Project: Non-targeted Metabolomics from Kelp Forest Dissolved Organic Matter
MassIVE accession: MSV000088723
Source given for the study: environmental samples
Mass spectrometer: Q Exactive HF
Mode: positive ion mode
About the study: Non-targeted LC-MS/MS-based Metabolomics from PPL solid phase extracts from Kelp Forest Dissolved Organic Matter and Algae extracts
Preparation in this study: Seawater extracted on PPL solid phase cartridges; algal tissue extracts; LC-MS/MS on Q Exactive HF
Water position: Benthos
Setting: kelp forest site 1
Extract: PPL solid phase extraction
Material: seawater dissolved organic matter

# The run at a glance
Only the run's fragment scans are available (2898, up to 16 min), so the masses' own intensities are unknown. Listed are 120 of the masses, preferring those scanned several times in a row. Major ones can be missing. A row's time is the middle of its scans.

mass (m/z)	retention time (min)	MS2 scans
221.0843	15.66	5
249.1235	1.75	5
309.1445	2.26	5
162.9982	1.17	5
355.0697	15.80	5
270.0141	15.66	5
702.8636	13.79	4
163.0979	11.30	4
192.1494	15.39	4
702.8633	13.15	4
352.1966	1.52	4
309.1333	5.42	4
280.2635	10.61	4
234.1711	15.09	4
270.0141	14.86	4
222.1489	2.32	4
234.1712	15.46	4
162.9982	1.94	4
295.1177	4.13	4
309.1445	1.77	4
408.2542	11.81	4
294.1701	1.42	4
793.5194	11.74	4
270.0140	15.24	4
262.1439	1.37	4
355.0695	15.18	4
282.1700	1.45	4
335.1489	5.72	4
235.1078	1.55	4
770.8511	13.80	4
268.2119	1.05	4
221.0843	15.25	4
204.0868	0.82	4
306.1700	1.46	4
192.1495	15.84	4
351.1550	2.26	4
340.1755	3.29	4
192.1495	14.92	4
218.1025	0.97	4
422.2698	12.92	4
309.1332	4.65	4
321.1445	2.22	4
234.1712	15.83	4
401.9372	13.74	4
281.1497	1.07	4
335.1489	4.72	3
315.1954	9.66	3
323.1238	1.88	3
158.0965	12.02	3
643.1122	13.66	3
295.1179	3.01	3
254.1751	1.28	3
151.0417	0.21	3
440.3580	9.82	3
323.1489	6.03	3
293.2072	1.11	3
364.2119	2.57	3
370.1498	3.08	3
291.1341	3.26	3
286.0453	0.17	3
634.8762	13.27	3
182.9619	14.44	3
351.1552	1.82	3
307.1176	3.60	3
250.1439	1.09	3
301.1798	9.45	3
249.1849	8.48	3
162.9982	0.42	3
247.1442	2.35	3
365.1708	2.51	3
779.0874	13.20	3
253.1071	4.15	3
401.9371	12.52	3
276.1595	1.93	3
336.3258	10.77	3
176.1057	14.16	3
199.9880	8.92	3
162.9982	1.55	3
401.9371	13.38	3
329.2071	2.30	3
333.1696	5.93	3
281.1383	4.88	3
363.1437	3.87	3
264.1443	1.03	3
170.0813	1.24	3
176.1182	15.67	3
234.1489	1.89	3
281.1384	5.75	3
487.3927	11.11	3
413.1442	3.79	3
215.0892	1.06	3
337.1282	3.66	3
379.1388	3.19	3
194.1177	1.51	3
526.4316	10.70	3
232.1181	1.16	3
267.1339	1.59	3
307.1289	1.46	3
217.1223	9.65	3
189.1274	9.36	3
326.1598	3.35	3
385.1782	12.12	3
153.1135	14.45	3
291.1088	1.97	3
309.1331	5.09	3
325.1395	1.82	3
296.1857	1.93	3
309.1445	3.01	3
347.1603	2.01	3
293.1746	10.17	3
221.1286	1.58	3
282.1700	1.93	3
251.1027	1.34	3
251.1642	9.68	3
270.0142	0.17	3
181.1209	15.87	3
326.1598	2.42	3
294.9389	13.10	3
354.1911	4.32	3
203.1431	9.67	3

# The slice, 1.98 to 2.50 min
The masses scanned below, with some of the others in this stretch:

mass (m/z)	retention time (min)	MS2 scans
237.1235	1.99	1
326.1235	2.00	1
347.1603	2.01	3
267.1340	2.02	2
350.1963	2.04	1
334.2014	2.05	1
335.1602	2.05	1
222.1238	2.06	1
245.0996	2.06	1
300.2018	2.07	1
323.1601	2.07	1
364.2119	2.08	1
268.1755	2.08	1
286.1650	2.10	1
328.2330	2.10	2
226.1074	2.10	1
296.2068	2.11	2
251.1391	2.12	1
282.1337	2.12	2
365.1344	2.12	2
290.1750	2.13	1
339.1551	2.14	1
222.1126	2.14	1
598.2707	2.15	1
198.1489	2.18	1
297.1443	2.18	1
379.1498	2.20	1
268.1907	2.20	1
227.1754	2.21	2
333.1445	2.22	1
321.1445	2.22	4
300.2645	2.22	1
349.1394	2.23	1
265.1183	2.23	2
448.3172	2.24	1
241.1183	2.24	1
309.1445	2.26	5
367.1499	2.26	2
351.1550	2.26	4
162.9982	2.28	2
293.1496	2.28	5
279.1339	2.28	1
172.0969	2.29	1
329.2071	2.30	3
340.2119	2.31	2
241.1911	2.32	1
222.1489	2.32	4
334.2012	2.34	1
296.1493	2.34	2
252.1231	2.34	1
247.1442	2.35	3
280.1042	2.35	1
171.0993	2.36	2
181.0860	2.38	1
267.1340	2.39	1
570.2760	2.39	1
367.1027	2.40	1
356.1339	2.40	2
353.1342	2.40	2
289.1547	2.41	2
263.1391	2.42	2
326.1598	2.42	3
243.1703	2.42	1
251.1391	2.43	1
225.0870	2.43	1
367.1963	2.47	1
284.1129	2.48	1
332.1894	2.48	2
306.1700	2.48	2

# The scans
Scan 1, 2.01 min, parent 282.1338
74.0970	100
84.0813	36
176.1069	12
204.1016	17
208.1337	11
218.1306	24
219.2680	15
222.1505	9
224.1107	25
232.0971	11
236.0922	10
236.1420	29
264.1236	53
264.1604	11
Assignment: Ion C14H20NO5+, likely [M+H]+ of C14H19NO5; structure open. (p = 0.88).
Annotated peaks:
  74.0970: C4H12N+
  84.0813: C5H10N+
  176.1069: C11H14NO+
  204.1016: C12H14NO2+
  208.1337: C12H18NO2+
  232.0971: C13H14NO3+
  236.0922: C12H14NO4+
  264.1236: C14H18NO4+

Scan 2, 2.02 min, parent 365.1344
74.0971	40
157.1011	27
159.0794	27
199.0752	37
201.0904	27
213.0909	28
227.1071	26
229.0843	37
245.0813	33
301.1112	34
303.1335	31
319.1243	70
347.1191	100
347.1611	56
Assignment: By mass alone: 74.0971 C4H12N+. No formula scored well. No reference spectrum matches.

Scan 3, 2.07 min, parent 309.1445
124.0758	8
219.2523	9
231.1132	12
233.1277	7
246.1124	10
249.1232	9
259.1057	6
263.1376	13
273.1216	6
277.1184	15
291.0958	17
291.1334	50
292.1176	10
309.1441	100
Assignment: Ion formula probably C15H21N2O5+.

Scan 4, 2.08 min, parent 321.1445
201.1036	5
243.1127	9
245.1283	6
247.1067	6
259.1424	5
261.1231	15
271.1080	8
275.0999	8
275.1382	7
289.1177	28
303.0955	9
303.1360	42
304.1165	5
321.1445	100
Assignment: Composition C16H21N2O5+; not identified further.

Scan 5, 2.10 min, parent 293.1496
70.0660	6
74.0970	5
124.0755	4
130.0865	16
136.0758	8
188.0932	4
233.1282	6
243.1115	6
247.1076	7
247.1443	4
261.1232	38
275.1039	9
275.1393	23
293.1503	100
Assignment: Composition C15H21N2O4+; not identified further. (p = 0.97).
Annotated peaks:
  70.0660: C4H8N+
  74.0970: C4H12N+
  124.0755: C7H10NO+
  130.0865: C6H12NO2+
  136.0758: C8H10NO+
  188.0932: C8H14NO4+
  233.1282: C13H17N2O2+
  247.1076: C13H15N2O3+
  247.1443: C14H19N2O2+
  261.1232: C14H17N2O3+
  275.1393: C15H19N2O3+
  293.1503: C15H21N2O4+ precursor

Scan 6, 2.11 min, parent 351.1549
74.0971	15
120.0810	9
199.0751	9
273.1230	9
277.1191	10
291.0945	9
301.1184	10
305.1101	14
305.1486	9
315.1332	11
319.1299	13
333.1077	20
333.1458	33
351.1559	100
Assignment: Ion C17H23N2O6+, likely [M+H]+ of C17H22N2O6; structure open. (p = 0.83).
Annotated peaks:
  74.0971: C4H12N+
  120.0810: C8H10N+
  199.0751: C13H11O2+
  277.1191: C14H17N2O4+
  301.1184: C16H17N2O4+
  319.1299: C16H19N2O5+
  333.1458: C17H21N2O5+
  351.1559: C17H23N2O6+ precursor

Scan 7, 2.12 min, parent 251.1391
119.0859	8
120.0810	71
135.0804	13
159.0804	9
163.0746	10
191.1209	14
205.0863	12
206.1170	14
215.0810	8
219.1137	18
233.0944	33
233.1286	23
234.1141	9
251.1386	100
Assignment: Ion C13H19N2O3+, likely [M+H]+ of C13H18N2O3; structure open. (p = 0.78).
Annotated peaks:
  119.0859: C9H11+
  120.0810: C8H10N+
  135.0804: C9H11O+
  159.0804: C11H11O+
  205.0863: C12H13O3+
  219.1137: C12H15N2O2+
  233.1286: C13H17N2O2+
  251.1386: C13H19N2O3+ precursor

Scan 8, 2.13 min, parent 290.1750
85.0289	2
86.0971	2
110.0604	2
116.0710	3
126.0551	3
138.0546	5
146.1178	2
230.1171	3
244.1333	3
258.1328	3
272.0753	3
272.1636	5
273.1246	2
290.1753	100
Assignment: Ion formula probably C17H24NO3+. (p = 0.82).
Annotated peaks:
  85.0289: C4H5O2+
  86.0971: C5H12N+
  110.0604: C6H8NO+
  116.0710: C5H10NO2+
  126.0551: C6H8NO2+
  138.0546: C7H8NO2+
  146.1178: C7H16NO2+
  244.1333: C15H18NO2+
  290.1753: C17H24NO3+ precursor

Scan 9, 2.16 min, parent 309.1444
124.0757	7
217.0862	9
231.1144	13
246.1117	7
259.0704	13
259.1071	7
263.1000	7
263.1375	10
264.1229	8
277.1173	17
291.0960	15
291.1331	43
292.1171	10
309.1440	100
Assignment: Composition C15H21N2O5+; not identified further. This scan alone may not settle the call.

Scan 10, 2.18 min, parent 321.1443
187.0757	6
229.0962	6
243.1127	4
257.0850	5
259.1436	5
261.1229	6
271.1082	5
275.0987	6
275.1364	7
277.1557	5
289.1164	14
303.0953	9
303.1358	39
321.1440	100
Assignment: Ion C16H21N2O5+, likely [M+H]+ of C16H20N2O5; structure open.

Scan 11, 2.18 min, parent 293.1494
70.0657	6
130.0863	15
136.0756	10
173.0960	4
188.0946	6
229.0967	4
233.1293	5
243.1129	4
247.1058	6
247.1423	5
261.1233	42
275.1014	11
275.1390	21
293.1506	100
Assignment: Composition C15H21N2O4+; not identified further. (p = 0.96).
Annotated peaks:
  70.0657: C4H8N+
  130.0863: C6H12NO2+
  136.0756: C8H10NO+
  173.0960: C12H13O+
  188.0946: C11H12N2O+•
  233.1293: C13H17N2O2+
  243.1129: C14H15N2O2+
  261.1233: C14H17N2O3+
  275.1390: C15H19N2O3+
  293.1506: C15H21N2O4+ precursor

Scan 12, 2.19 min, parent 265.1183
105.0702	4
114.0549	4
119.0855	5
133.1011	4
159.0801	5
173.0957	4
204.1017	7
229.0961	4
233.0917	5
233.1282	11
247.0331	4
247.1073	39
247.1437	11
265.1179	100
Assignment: Ion C13H17N2O4+, likely [M+H]+ of C13H16N2O4; structure open.

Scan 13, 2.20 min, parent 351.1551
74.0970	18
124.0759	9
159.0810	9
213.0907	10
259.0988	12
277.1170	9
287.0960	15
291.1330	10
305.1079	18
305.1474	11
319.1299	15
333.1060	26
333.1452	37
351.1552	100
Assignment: Ion C17H23N2O6+, likely [M+H]+ of C17H22N2O6; structure open. This scan alone may not settle the call. (p = 0.73).
Annotated peaks:
  74.0970: C4H12N+
  124.0759: C7H10NO+
  159.0810: C11H11O+
  213.0907: C14H13O2+
  319.1299: C16H19N2O5+
  333.1452: C17H21N2O5+
  351.1552: C17H23N2O6+ precursor

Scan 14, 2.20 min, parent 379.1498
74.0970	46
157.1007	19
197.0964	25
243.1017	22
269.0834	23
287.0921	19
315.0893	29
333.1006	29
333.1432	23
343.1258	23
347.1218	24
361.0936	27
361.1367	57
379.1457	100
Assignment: Ion formula probably C18H23N2O7+. This scan alone may not settle the call. (p = 0.78).
Annotated peaks:
  74.0970: C4H12N+
  157.1007: C12H13+
  197.0964: C14H13O+
  243.1017: C15H15O3+
  287.0921: C16H15O5+

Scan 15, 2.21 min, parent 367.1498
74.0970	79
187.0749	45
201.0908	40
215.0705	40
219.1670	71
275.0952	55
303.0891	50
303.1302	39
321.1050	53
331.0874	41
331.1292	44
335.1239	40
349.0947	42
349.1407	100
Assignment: Ion formula probably C17H23N2O7+. This scan alone may not settle the call. (p = 0.86).
Annotated peaks:
  74.0970: C4H12N+
  187.0749: C12H11O2+
  201.0908: C13H13O2+
  215.0705: C13H11O3+
  331.1292: C17H19N2O5+
  335.1239: C16H19N2O6+
  349.1407: C17H21N2O6+

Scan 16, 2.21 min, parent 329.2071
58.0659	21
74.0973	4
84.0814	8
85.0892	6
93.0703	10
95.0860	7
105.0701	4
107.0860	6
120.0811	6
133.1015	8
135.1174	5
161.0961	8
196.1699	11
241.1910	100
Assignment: Ion formula probably C16H29N2O5+. This ion alone may not settle the call. (p = 0.62).
Annotated peaks:
  58.0659: C3H8N+
  74.0973: C4H12N+
  84.0814: C5H10N+
  93.0703: C7H9+
  95.0860: C7H11+
  105.0701: C8H9+
  107.0860: C8H11+
  120.0811: C8H10N+
  133.1015: C10H13+
  135.1174: C10H15+
  161.0961: C11H13O+
  196.1699: C12H22NO+
  241.1910: C13H25N2O2+

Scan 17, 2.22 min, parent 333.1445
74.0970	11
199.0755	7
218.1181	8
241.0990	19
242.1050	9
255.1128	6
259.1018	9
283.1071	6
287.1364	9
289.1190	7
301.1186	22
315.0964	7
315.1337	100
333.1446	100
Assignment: Ion formula probably C17H21N2O5+. This ion alone may not settle the call.

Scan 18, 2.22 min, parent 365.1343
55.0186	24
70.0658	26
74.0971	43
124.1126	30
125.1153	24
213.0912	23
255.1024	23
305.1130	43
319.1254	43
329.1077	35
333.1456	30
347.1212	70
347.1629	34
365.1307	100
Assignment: Neutral losses: C2H4O2 to 305.1130. By mass alone: 124.1126 C8H14N+, 70.0658 C4H8N+. No formula scored well. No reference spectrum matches.

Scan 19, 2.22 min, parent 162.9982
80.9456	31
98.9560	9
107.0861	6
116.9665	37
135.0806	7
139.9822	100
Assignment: Likely inorganic or metal-containing ion. This scan alone may not settle the call. (p = 0.78)

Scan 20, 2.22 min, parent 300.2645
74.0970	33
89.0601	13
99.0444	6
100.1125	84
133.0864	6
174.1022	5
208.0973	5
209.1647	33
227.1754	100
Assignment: Ranked ion formulas (unconfirmed): C16H34N3O2+, score 0.54. If right, neutral C16H33N3O2, [M+H]+. Under C16H34N3O2+: fragments: 227.1754 C12H23N2O2+, 100.1125 C6H14N+, 99.0444 C5H7O2+, 74.0970 C4H12N+. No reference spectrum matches.

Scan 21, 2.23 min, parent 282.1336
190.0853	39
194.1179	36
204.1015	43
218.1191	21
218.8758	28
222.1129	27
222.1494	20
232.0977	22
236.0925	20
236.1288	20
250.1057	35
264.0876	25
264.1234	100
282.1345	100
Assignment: Ion C14H20NO5+, likely [M+H]+ of C14H19NO5; structure open. (p = 0.90).
Annotated peaks:
  194.1179: C11H16NO2+
  204.1015: C12H14NO2+
  218.1191: C13H16NO2+
  222.1129: C12H16NO3+
  232.0977: C13H14NO3+
  236.0925: C12H14NO4+
  236.1288: C13H18NO3+
  264.1234: C14H18NO4+
  282.1345: C14H20NO5+ precursor

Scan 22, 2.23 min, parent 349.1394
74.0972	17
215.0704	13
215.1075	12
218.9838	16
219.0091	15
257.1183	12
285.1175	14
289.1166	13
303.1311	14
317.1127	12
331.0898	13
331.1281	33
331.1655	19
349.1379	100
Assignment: No formula scored well. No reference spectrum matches.

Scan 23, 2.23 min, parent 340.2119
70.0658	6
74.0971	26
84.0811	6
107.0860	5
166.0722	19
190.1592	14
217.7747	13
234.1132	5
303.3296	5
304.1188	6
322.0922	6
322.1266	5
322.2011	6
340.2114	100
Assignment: Ion C18H30NO5+, likely [M+H]+ of C18H29NO5; structure open. (p = 0.75).
Annotated peaks:
  70.0658: C4H8N+
  74.0971: C4H12N+
  84.0811: C5H10N+
  107.0860: C8H11+
  166.0722: C5H12NO5+
  190.1592: C13H20N+
  322.2011: C18H28NO4+
  340.2114: C18H30NO5+ precursor

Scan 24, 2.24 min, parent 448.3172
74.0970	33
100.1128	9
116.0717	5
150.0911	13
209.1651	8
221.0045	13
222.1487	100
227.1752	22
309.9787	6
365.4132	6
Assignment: By mass alone: 100.1128 C6H14N+, 74.0970 C4H12N+. No formula scored well. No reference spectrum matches.

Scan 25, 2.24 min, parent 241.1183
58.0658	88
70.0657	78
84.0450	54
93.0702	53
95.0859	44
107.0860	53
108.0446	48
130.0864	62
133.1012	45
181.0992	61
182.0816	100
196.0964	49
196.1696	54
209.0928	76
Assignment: Ion formula probably C11H17N2O4+. (p = 0.84).
Annotated peaks:
  58.0658: C3H8N+
  70.0657: C4H8N+
  84.0450: C4H6NO+
  93.0702: C7H9+
  95.0859: C7H11+
  107.0860: C8H11+
  108.0446: C6H6NO+
  130.0864: C6H12NO2+
  133.1012: C10H13+
  182.0816: C9H12NO3+
  196.0964: C10H14NO3+
  209.0928: C10H13N2O3+

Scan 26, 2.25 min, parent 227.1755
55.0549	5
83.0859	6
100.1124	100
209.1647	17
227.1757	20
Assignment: Composition C12H23N2O2+; not identified further. (p = 1.00).
Annotated peaks:
  55.0549: C4H7+
  83.0859: C6H11+
  100.1124: C6H14N+
  209.1647: C12H21N2O+
  227.1757: C12H23N2O2+ precursor

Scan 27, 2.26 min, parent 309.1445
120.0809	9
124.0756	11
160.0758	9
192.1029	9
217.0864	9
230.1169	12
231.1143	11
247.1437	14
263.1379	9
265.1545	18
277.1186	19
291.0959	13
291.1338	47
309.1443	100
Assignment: Composition C15H21N2O5+; not identified further. (p = 1.00).
Annotated peaks:
  120.0809: C8H10N+
  124.0756: C7H10NO+
  160.0758: C10H10NO+
  192.1029: C11H14NO2+
  217.0864: C13H13O3+
  231.1143: C13H15N2O2+
  265.1545: C14H21N2O3+
  277.1186: C14H17N2O4+
  291.1338: C15H19N2O4+
  309.1443: C15H21N2O5+ precursor

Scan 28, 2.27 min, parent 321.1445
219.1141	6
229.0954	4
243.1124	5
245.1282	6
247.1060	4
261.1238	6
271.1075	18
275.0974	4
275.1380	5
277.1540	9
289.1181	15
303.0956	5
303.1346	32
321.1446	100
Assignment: Composition C16H21N2O5+; not identified further. (p = 0.97).
Annotated peaks:
  219.1141: C12H15N2O2+
  229.0954: C10H15NO5+•
  245.1282: C14H17N2O2+
  261.1238: C14H17N2O3+
  271.1075: C15H15N2O3+
  289.1181: C15H17N2O4+
  303.1346: C16H19N2O4+
  321.1446: C16H21N2O5+ precursor

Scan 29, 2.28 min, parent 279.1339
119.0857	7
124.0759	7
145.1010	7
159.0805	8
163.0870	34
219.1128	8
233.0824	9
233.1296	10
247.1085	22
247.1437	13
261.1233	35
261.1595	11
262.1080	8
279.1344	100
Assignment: Ion formula probably C14H19N2O4+. (p = 0.76).
Annotated peaks:
  119.0857: C9H11+
  124.0759: C7H10NO+
  145.1010: C11H13+
  159.0805: C11H11O+
  163.0870: C9H11N2O+
  219.1128: C12H15N2O2+
  233.0824: C13H13O4+
  233.1296: C13H17N2O2+
  247.1085: C13H15N2O3+
  261.1233: C14H17N2O3+
  262.1080: C14H16NO4+
  279.1344: C14H19N2O4+ precursor

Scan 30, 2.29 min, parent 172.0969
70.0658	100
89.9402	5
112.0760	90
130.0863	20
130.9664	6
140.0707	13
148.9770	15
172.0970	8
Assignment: Ion C8H14NO3+, likely [M+H]+ of C8H13NO3; structure open. (p = 0.75).
Annotated peaks:
  70.0658: C4H8N+
  112.0760: C6H10NO+
  130.0863: C6H12NO2+
  140.0707: C7H10NO2+
  172.0970: C8H14NO3+ precursor

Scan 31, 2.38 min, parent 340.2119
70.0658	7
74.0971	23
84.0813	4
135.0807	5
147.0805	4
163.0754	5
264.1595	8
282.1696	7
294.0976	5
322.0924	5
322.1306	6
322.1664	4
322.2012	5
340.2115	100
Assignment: Composition C18H30NO5+; not identified further. (p = 0.96).
Annotated peaks:
  70.0658: C4H8N+
  74.0971: C4H12N+
  84.0813: C5H10N+
  135.0807: C9H11O+
  147.0805: C10H11O+
  163.0754: C10H11O2+
  264.1595: C15H22NO3+
  322.2012: C18H28NO4+
  340.2115: C18H30NO5+ precursor

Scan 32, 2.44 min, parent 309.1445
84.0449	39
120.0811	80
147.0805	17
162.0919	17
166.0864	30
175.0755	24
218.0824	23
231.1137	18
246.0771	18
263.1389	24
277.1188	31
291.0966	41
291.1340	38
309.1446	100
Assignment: Ion C15H21N2O5+, likely [M+H]+ of C15H20N2O5; structure open. (p = 0.92). Class: Carboxylic acids and derivatives.
Structure candidates for C15H20N2O5 [M+H]+, most likely first:
  COC(=O)C(Cc1ccccc1)NC(=O)CCC(N)C(=O)O (in silico): 4%
  COC(=O)C(Cc1ccccc1)NC(=O)C(N)CCC(=O)O: 3%
  COC(=O)C(N)CCC(=O)NC(Cc1ccccc1)C(=O)O (in silico): 3%
  something else: 90%
Annotated peaks:
  84.0449: C4H6NO+
  120.0811: C8H10N+
  147.0805: C10H11O+
  162.0919: C10H12NO+
  166.0864: C9H12NO2+
  175.0755: C11H11O2+
  218.0824: C12H12NO3+
  231.1137: C13H15N2O2+
  246.0771: C13H12NO4+
  263.1389: C14H19N2O3+
  277.1188: C14H17N2O4+
  291.1340: C15H19N2O4+
  309.1446: C15H21N2O5+ precursor

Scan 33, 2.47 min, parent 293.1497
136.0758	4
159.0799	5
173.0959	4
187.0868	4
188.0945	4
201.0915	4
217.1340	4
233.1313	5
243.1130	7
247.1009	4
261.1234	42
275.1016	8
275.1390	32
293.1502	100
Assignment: Composition C15H21N2O4+; not identified further. (p = 0.99).
Annotated peaks:
  136.0758: C8H10NO+
  159.0799: C11H11O+
  173.0959: C12H13O+
  187.0868: C11H11N2O+
  201.0915: C13H13O2+
  217.1340: C13H17N2O+
  243.1130: C14H15N2O2+
  261.1234: C14H17N2O3+
  275.1390: C15H19N2O3+
  293.1502: C15H21N2O4+ precursor

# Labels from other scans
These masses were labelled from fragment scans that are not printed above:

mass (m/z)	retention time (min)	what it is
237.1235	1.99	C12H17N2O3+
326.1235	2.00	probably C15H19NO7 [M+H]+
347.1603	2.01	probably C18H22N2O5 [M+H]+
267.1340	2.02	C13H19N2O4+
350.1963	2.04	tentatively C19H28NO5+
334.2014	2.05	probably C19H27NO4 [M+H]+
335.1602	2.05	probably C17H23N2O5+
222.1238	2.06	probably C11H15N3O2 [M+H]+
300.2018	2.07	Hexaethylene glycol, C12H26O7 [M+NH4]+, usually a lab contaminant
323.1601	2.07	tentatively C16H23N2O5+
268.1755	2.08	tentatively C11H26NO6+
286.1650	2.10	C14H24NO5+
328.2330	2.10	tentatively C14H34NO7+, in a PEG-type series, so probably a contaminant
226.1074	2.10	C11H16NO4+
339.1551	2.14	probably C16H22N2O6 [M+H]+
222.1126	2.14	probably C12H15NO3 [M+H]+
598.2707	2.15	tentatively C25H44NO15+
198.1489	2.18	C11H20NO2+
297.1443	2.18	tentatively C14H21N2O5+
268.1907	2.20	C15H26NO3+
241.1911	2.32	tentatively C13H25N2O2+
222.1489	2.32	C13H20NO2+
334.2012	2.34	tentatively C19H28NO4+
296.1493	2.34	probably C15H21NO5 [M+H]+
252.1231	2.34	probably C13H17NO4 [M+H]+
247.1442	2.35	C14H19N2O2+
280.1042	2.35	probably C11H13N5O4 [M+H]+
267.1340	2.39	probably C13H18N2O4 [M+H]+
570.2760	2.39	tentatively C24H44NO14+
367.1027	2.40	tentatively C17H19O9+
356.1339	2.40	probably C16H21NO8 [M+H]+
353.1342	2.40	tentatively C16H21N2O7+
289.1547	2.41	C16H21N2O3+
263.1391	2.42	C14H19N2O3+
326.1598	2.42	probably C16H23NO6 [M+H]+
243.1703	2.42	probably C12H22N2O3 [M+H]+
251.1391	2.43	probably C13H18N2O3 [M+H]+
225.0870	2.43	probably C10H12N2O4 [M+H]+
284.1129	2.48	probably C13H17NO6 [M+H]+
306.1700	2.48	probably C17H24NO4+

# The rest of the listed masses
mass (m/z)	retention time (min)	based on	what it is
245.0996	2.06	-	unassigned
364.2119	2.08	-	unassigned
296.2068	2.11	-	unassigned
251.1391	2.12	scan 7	probably C13H18N2O3 [M+H]+
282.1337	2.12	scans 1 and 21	probably C14H19NO5 [M+H]+
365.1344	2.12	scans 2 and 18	unassigned
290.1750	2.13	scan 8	tentatively C17H24NO3+
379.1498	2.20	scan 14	tentatively C18H23N2O7+
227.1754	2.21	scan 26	C12H23N2O2+
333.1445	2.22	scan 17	tentatively C17H21N2O5+
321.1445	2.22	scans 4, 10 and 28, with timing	probably [M+H-H2O]+ of the molecule that gives 339.1551 (C16H22N2O6)
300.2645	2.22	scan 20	unassigned
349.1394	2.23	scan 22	unassigned
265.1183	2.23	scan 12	probably C13H16N2O4 [M+H]+
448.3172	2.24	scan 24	unassigned
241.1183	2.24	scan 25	tentatively C11H17N2O4+
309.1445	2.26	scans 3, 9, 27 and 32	probably C15H20N2O5 [M+H]+
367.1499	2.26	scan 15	tentatively C17H23N2O7+
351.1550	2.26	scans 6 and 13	probably C17H22N2O6 [M+H]+
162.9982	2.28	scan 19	probably an inorganic or metal-containing ion
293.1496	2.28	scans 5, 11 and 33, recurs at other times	C15H21N2O4+ (perhaps background, or a peak's tail)
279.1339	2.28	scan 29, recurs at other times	tentatively C14H19N2O4+ (perhaps background, or a peak's tail)
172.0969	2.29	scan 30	probably C8H13NO3 [M+H]+
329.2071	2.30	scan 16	tentatively C16H29N2O5+
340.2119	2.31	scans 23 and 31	probably C18H29NO5 [M+H]+
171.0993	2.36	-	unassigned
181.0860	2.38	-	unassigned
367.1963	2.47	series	probably a PEG-type polymer or detergent, one of a series 44.026 Da apart in neutral mass
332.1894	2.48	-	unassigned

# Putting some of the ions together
- At 2.14 min, 2 masses probably come from one molecule, C16H22N2O6: 339.1551 [M+H]+ and 321.1445 [M+H-H2O]+.